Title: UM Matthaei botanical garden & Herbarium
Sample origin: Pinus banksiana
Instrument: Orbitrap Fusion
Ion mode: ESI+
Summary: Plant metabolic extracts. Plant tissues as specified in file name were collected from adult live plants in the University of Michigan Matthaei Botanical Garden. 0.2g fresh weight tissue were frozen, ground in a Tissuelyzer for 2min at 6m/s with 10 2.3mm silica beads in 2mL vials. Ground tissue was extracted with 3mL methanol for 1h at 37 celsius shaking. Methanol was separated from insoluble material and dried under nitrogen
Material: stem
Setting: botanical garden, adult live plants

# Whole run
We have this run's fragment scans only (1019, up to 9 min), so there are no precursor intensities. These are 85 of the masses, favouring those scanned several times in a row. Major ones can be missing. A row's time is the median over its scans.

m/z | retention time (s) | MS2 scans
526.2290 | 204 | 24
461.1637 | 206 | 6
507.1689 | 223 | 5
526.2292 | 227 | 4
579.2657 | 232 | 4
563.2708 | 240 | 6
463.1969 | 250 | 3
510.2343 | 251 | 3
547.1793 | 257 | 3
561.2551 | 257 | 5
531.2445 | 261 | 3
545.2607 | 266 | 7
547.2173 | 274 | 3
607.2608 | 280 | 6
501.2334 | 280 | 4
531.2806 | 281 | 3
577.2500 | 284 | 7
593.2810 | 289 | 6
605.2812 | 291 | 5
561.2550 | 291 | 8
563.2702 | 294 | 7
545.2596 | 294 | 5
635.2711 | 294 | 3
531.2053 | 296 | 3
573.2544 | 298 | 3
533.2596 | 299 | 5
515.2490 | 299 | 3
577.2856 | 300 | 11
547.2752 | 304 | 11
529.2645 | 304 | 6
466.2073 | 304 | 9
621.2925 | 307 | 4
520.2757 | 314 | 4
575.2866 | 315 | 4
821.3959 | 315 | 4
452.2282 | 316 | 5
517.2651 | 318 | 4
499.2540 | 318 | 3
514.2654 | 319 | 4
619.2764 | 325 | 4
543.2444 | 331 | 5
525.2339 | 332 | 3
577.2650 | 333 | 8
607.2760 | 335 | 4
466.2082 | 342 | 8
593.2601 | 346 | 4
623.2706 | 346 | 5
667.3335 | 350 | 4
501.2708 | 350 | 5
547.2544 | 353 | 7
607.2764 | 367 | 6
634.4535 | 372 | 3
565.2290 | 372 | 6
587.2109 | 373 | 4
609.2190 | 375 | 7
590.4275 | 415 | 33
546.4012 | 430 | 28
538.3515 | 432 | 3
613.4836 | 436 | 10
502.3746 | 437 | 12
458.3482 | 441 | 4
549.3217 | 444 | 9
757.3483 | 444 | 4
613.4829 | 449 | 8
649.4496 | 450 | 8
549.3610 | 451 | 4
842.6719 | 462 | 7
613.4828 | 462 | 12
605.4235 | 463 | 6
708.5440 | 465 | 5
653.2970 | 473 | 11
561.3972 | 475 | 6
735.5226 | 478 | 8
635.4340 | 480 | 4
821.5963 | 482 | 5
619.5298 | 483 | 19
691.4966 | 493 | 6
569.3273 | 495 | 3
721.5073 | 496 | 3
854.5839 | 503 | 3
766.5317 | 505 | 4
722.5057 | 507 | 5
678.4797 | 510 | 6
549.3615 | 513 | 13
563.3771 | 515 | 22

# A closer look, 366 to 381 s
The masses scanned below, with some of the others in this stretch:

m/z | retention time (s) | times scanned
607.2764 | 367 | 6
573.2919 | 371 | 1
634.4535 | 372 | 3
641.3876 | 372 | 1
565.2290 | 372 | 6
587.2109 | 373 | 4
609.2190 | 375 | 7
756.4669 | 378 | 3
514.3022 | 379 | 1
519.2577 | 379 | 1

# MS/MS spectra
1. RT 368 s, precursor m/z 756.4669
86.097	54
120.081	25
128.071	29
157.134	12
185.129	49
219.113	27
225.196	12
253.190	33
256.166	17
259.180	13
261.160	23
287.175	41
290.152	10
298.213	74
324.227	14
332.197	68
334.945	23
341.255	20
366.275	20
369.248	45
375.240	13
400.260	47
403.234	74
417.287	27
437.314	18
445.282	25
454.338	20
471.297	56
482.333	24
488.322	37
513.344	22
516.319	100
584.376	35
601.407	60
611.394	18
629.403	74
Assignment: Ion C39H62N7O8+, likely [M+H]+ of C39H61N7O8; structure open.
Peak formulas, by exact mass: m/z 601.407 C32H53N6O5+; m/z 516.319 C27H42N5O5+; m/z 482.333 C24H44N5O5+; m/z 437.314 C23H41N4O4+; m/z 400.260 C23H34N3O3+; m/z 375.240 C20H31N4O3+; m/z 366.275 C20H36N3O3+; m/z 341.255 C17H33N4O3+; m/z 332.197 C18H26N3O3+; m/z 298.213 C15H28N3O3+; m/z 287.175 C17H23N2O2+; m/z 261.160 C15H21N2O2+; m/z 259.180 C16H23N2O+; m/z 256.166 C12H22N3O3+; m/z 253.190 C12H23N5O+•; m/z 225.196 C13H25N2O+; m/z 219.113 C12H15N2O2+; m/z 185.129 C9H17N2O2+; m/z 157.134 C8H17N2O+; m/z 128.071 C6H10NO2+; m/z 120.081 C8H10N+; m/z 86.097 C5H12N+

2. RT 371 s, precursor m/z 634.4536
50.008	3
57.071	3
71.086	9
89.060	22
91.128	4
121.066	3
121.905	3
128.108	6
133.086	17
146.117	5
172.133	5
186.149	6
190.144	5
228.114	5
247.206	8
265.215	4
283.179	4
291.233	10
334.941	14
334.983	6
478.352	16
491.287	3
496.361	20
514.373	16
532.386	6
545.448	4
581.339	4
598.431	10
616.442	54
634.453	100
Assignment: The ion is C33H64NO10+. Class: Phenol ethers.
Peak formulas, by exact mass: m/z 634.453 C33H64NO10+ precursor; m/z 616.442 C33H62NO9+ (H2O lost); m/z 598.431 C33H60NO8+ (2 H2O lost); m/z 532.386 C28H54NO8+; m/z 514.373 C28H52NO7+; m/z 491.287 C24H43O10+; m/z 291.233 C19H31O2+; m/z 265.215 C17H29O2+; m/z 247.206 C17H27O+; m/z 190.144 C9H20NO3+; m/z 186.149 C10H20NO2+; m/z 172.133 C9H18NO2+; m/z 146.117 C7H16NO2+; m/z 133.086 C6H13O3+; m/z 128.108 C7H14NO+; m/z 89.060 C4H9O2+; m/z 71.086 C5H11+; m/z 57.071 C4H9+

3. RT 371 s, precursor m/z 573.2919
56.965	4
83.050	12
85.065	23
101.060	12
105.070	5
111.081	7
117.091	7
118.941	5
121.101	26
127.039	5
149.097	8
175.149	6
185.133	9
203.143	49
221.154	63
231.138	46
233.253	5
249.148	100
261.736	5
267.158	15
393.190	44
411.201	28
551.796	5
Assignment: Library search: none. Candidate ion formulas, none certain: C28H45O12+, score 0.46. Fragments with one fitting formula: 149.097 C10H13O+, 127.039 C6H7O3+, 121.101 C9H13+, 117.091 C6H13O2+, 111.081 C7H11O+, 105.070 C8H9+, 101.060 C5H9O2+, 85.065 C5H9O+, 83.050 C5H7O+.

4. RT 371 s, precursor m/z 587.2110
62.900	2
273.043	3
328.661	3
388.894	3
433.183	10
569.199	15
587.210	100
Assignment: Best ion formula, uncertain: C28H36NaO12+.
Peak formulas, by exact mass: m/z 587.210 C28H36NaO12+ precursor; m/z 569.199 C28H34NaO11+ (H2O lost); m/z 433.183 C21H30NaO8+

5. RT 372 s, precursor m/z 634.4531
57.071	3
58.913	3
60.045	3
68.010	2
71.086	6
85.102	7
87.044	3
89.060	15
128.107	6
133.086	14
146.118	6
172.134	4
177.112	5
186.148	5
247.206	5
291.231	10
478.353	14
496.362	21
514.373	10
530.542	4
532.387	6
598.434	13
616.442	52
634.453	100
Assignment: The ion is C33H64NO10+. Class: Phenol ethers.
Peak formulas, by exact mass: m/z 634.453 C33H64NO10+ precursor; m/z 616.442 C33H62NO9+ (H2O lost); m/z 598.434 C33H60NO8+ (2 H2O lost); m/z 532.387 C28H54NO8+; m/z 514.373 C28H52NO7+; m/z 291.231 C19H31O2+; m/z 247.206 C17H27O+; m/z 186.148 C10H20NO2+; m/z 177.112 C8H17O4+; m/z 172.134 C9H18NO2+; m/z 146.118 C7H16NO2+; m/z 133.086 C6H13O3+; m/z 128.107 C7H14NO+; m/z 89.060 C4H9O2+; m/z 87.044 C4H7O2+; m/z 85.102 C6H13+; m/z 71.086 C5H11+; m/z 60.045 C2H6NO+; m/z 57.071 C4H9+

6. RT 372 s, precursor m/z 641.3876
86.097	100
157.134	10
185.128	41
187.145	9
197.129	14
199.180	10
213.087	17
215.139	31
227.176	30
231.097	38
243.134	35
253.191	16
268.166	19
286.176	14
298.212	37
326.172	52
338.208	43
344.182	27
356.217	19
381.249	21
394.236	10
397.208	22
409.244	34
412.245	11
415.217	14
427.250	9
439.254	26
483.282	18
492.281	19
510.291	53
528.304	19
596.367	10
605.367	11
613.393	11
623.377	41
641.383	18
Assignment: Ion C30H53N6O9+, likely [M+H]+ of C30H52N6O9; structure open. Class: Carboxylic acids and derivatives.
Peak formulas, by exact mass: m/z 641.383 C30H53N6O9+ precursor; m/z 623.377 C30H51N6O8+ (H2O lost); m/z 613.393 C29H53N6O8+ (CO lost); m/z 605.367 C30H49N6O7+ (2 H2O lost); m/z 596.367 C29H50N5O8+ (CH3NO lost); m/z 528.304 C24H42N5O8+; m/z 510.291 C24H40N5O7+; m/z 492.281 C24H38N5O6+; m/z 483.282 C23H39N4O7+; m/z 439.254 C21H35N4O6+; m/z 427.250 C15H35N6O8+; m/z 415.217 C18H31N4O7+; m/z 412.245 C20H34N3O6+; m/z 397.208 C18H29N4O6+; m/z 356.217 C17H30N3O5+; m/z 344.182 C15H26N3O6+; m/z 338.208 C17H28N3O4+; m/z 326.172 C15H24N3O5+; m/z 298.212 C15H28N3O3+; m/z 286.176 C13H24N3O4+; m/z 268.166 C13H22N3O3+; m/z 253.191 C14H25N2O2+; m/z 243.134 C11H19N2O4+; m/z 231.097 C9H15N2O5+; m/z 227.176 C12H23N2O2+; m/z 215.139 C10H19N2O3+; m/z 213.087 C9H13N2O4+; m/z 199.180 C11H23N2O+; m/z 197.129 C10H17N2O2+; m/z 187.145 C9H19N2O2+; m/z 185.128 C9H17N2O2+; m/z 157.134 C8H17N2O+; m/z 86.097 C5H12N+

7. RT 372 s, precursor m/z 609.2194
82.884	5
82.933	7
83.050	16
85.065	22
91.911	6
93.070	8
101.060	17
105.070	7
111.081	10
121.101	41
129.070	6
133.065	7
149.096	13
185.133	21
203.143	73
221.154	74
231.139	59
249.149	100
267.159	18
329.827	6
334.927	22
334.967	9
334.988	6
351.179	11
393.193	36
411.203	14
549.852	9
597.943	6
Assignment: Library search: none. Candidate ion formulas, none certain: C29H37O14+, score 0.55. Top candidate: [M+H]+ of C29H36O14. If C29H37O14+: peaks explained: 411.203 C21H31O8+, 393.193 C21H29O7+, 351.179 C19H27O6+, 334.988 C10H7O13+, 267.159 C15H23O4+, 249.149 C15H21O3+, 231.139 C15H19O2+, 221.154 C14H21O2+, 203.143 C14H19O+, 185.133 C14H17+, 149.096 C10H13O+, 133.065 C9H9O+, 129.070 C10H9+, 121.101 C9H13+, 111.081 C7H11O+, 105.070 C8H9+, 101.060 C5H9O2+, 93.070 C7H9+, 85.065 C5H9O+, 83.050 C5H7O+.

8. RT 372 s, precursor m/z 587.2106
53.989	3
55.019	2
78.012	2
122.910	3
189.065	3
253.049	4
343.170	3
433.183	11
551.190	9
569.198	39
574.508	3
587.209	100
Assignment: The ion is C28H36NaO12+.
Peak formulas, by exact mass: m/z 587.209 C28H36NaO12+ precursor; m/z 569.198 C28H34NaO11+ (H2O lost); m/z 433.183 C21H30NaO8+; m/z 253.049 C15H9O4+

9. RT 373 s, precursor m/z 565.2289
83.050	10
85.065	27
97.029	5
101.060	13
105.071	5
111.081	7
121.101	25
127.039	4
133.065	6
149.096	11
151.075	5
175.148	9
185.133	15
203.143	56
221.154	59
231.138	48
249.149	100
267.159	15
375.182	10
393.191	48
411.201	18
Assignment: The ion is C28H37O12+.
Peak formulas, by exact mass: m/z 411.201 C21H31O8+; m/z 393.191 C21H29O7+; m/z 375.182 C21H27O6+; m/z 267.159 C15H23O4+; m/z 249.149 C15H21O3+; m/z 231.138 C15H19O2+; m/z 221.154 C14H21O2+; m/z 203.143 C14H19O+; m/z 185.133 C14H17+; m/z 175.148 C13H19+; m/z 151.075 C9H11O2+; m/z 149.096 C10H13O+; m/z 133.065 C9H9O+; m/z 127.039 C6H7O3+; m/z 121.101 C9H13+; m/z 111.081 C7H11O+; m/z 105.071 C8H9+; m/z 101.060 C5H9O2+; m/z 97.029 C5H5O2+; m/z 85.065 C5H9O+; m/z 83.050 C5H7O+

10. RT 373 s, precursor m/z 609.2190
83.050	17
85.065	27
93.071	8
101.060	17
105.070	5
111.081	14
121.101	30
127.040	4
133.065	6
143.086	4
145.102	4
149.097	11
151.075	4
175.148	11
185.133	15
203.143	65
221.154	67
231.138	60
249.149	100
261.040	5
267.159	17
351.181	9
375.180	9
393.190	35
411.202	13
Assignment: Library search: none. Candidate ion formulas, none certain: C29H37O14+, score 0.72. Top candidate: [M+H]+ of C29H36O14. If C29H37O14+: assigned product ions: 411.202 C21H31O8+, 393.190 C21H29O7+, 375.180 C21H27O6+, 351.181 C19H27O6+, 267.159 C15H23O4+, 261.040 C13H9O6+, 249.149 C15H21O3+, 231.138 C15H19O2+, 221.154 C14H21O2+, 203.143 C14H19O+, 185.133 C14H17+, 175.148 C13H19+, 151.075 C9H11O2+, 149.097 C10H13O+, 145.102 C11H13+, 143.086 C11H11+, 133.065 C9H9O+, 127.040 C6H7O3+, 121.101 C9H13+, 111.081 C7H11O+, 105.070 C8H9+, 101.060 C5H9O2+, 93.071 C7H9+, 85.065 C5H9O+, 83.050 C5H7O+.

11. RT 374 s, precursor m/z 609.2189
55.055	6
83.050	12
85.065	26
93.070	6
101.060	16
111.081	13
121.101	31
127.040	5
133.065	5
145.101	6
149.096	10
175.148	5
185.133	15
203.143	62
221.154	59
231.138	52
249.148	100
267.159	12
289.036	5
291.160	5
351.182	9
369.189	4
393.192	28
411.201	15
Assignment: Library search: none. Candidate ion formulas, none certain: C29H37O14+, score 0.75. Top candidate: [M+H]+ of C29H36O14. If C29H37O14+: peaks explained: 411.201 C21H31O8+, 393.192 C21H29O7+, 369.189 C19H29O7+, 351.182 C19H27O6+, 291.160 C17H23O4+, 289.036 C14H9O7+, 267.159 C15H23O4+, 249.148 C15H21O3+, 231.138 C15H19O2+, 221.154 C14H21O2+, 203.143 C14H19O+, 185.133 C14H17+, 175.148 C13H19+, 149.096 C10H13O+, 145.101 C11H13+, 133.065 C9H9O+, 127.040 C6H7O3+, 121.101 C9H13+, 111.081 C7H11O+, 101.060 C5H9O2+, 93.070 C7H9+, 85.065 C5H9O+, 83.050 C5H7O+, 55.055 C4H7+.

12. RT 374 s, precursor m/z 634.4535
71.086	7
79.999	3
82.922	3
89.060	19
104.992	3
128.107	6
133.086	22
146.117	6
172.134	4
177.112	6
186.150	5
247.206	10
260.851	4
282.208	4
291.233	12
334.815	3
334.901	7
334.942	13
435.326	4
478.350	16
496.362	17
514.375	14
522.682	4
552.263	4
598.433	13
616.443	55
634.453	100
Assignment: The ion is C33H64NO10+. Class: Phenol ethers.
Peak formulas, by exact mass: m/z 634.453 C33H64NO10+ precursor; m/z 616.443 C33H62NO9+ (H2O lost); m/z 598.433 C33H60NO8+ (2 H2O lost); m/z 514.375 C28H52NO7+; m/z 291.233 C19H31O2+; m/z 247.206 C17H27O+; m/z 186.150 C10H20NO2+; m/z 177.112 C8H17O4+; m/z 172.134 C9H18NO2+; m/z 146.117 C7H16NO2+; m/z 133.086 C6H13O3+; m/z 128.107 C7H14NO+; m/z 89.060 C4H9O2+; m/z 71.086 C5H11+

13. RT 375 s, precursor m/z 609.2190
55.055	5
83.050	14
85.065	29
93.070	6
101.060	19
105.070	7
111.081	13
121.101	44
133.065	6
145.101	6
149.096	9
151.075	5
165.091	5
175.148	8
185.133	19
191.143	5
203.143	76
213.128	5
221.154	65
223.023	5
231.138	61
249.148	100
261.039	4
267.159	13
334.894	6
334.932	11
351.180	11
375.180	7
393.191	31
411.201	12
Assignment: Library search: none. Candidate ion formulas, none certain: C29H37O14+, score 0.78. Top candidate: [M+H]+ of C29H36O14. If C29H37O14+: peaks explained: 411.201 C21H31O8+, 393.191 C21H29O7+, 375.180 C21H27O6+, 351.180 C19H27O6+, 267.159 C15H23O4+, 261.039 C13H9O6+, 249.148 C15H21O3+, 231.138 C15H19O2+, 223.023 C10H7O6+, 221.154 C14H21O2+, 213.128 C15H17O+, 203.143 C14H19O+, 191.143 C13H19O+, 185.133 C14H17+, 175.148 C13H19+, 165.091 C10H13O2+, 151.075 C9H11O2+, 149.096 C10H13O+, 145.101 C11H13+, 133.065 C9H9O+, 121.101 C9H13+, 111.081 C7H11O+, 105.070 C8H9+, 101.060 C5H9O2+, 93.070 C7H9+, 85.065 C5H9O+, 83.050 C5H7O+, 55.055 C4H7+.

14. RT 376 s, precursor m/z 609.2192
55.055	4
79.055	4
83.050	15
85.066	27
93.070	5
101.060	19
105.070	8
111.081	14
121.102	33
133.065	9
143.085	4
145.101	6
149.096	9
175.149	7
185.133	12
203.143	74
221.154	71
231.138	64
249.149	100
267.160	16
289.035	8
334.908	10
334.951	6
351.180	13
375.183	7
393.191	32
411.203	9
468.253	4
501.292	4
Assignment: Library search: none. Candidate ion formulas, none certain: C29H37O14+, score 0.66. Top candidate: [M+H]+ of C29H36O14. If C29H37O14+: peaks explained: 411.203 C21H31O8+, 393.191 C21H29O7+, 351.180 C19H27O6+, 289.035 C14H9O7+, 267.160 C15H23O4+, 249.149 C15H21O3+, 231.138 C15H19O2+, 221.154 C14H21O2+, 203.143 C14H19O+, 185.133 C14H17+, 175.149 C13H19+, 149.096 C10H13O+, 145.101 C11H13+, 143.085 C11H11+, 133.065 C9H9O+, 121.102 C9H13+, 111.081 C7H11O+, 105.070 C8H9+, 101.060 C5H9O2+, 93.070 C7H9+, 85.066 C5H9O+, 83.050 C5H7O+, 79.055 C6H7+, 55.055 C4H7+.

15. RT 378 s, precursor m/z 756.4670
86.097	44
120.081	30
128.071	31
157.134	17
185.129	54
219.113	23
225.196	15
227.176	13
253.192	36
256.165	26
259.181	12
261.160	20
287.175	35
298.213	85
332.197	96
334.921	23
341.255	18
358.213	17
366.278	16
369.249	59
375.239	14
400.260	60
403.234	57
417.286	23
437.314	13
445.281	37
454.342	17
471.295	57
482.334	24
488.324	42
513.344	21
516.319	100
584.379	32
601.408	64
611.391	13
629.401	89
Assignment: Ion C39H62N7O8+, likely [M+H]+ of C39H61N7O8; structure open.
Peak formulas, by exact mass: m/z 629.401 C33H53N6O6+; m/z 611.391 C33H51N6O5+; m/z 516.319 C27H42N5O5+; m/z 482.334 C24H44N5O5+; m/z 437.314 C23H41N4O4+; m/z 400.260 C23H34N3O3+; m/z 358.213 C20H28N3O3+; m/z 341.255 C17H33N4O3+; m/z 332.197 C18H26N3O3+; m/z 298.213 C15H28N3O3+; m/z 287.175 C17H23N2O2+; m/z 261.160 C15H21N2O2+; m/z 259.181 C16H23N2O+; m/z 256.165 C12H22N3O3+; m/z 253.192 C14H25N2O2+; m/z 227.176 C12H23N2O2+; m/z 225.196 C13H25N2O+; m/z 219.113 C12H15N2O2+; m/z 185.129 C9H17N2O2+; m/z 157.134 C8H17N2O+; m/z 128.071 C6H10NO2+; m/z 120.081 C8H10N+; m/z 86.097 C5H12N+

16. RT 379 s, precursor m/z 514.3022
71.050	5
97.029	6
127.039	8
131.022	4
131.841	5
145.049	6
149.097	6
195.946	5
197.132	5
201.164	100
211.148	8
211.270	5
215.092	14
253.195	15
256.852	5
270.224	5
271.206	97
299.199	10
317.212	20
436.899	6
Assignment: Best ion formula, uncertain: C26H44NO9+.
Peak formulas, by exact mass: m/z 317.212 C20H29O3+; m/z 271.206 C19H27O+; m/z 253.195 C19H25+; m/z 215.092 C10H15O5+; m/z 211.148 C16H19+; m/z 201.164 C15H21+; m/z 197.132 C15H17+; m/z 149.097 C10H13O+; m/z 145.049 C6H9O4+; m/z 127.039 C6H7O3+; m/z 97.029 C5H5O2+; m/z 71.050 C4H7O+

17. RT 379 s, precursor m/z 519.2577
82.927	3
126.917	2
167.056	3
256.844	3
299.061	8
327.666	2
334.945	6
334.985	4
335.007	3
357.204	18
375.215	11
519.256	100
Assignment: Best ion formula, uncertain: C26H40NaO9+. Another ion of the same compound would help confirm this.
Peak formulas, by exact mass: m/z 519.256 C26H40NaO9+ precursor; m/z 357.204 C20H30NaO4+; m/z 167.056 C5H11O6+

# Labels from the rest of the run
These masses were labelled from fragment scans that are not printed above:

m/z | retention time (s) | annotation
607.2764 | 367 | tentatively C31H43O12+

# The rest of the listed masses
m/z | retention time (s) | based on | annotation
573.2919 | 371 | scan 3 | not assigned
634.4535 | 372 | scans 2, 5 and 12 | C33H64NO10+
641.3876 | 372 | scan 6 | probably C30H52N6O9 [M+H]+
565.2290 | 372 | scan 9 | C28H37O12+
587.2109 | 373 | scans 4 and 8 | tentatively C28H36NaO12+
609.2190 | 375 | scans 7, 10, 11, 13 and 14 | not assigned
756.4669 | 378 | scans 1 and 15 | probably C39H61N7O8 [M+H]+
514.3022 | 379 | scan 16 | tentatively C26H44NO9+
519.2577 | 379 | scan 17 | tentatively C26H40NaO9+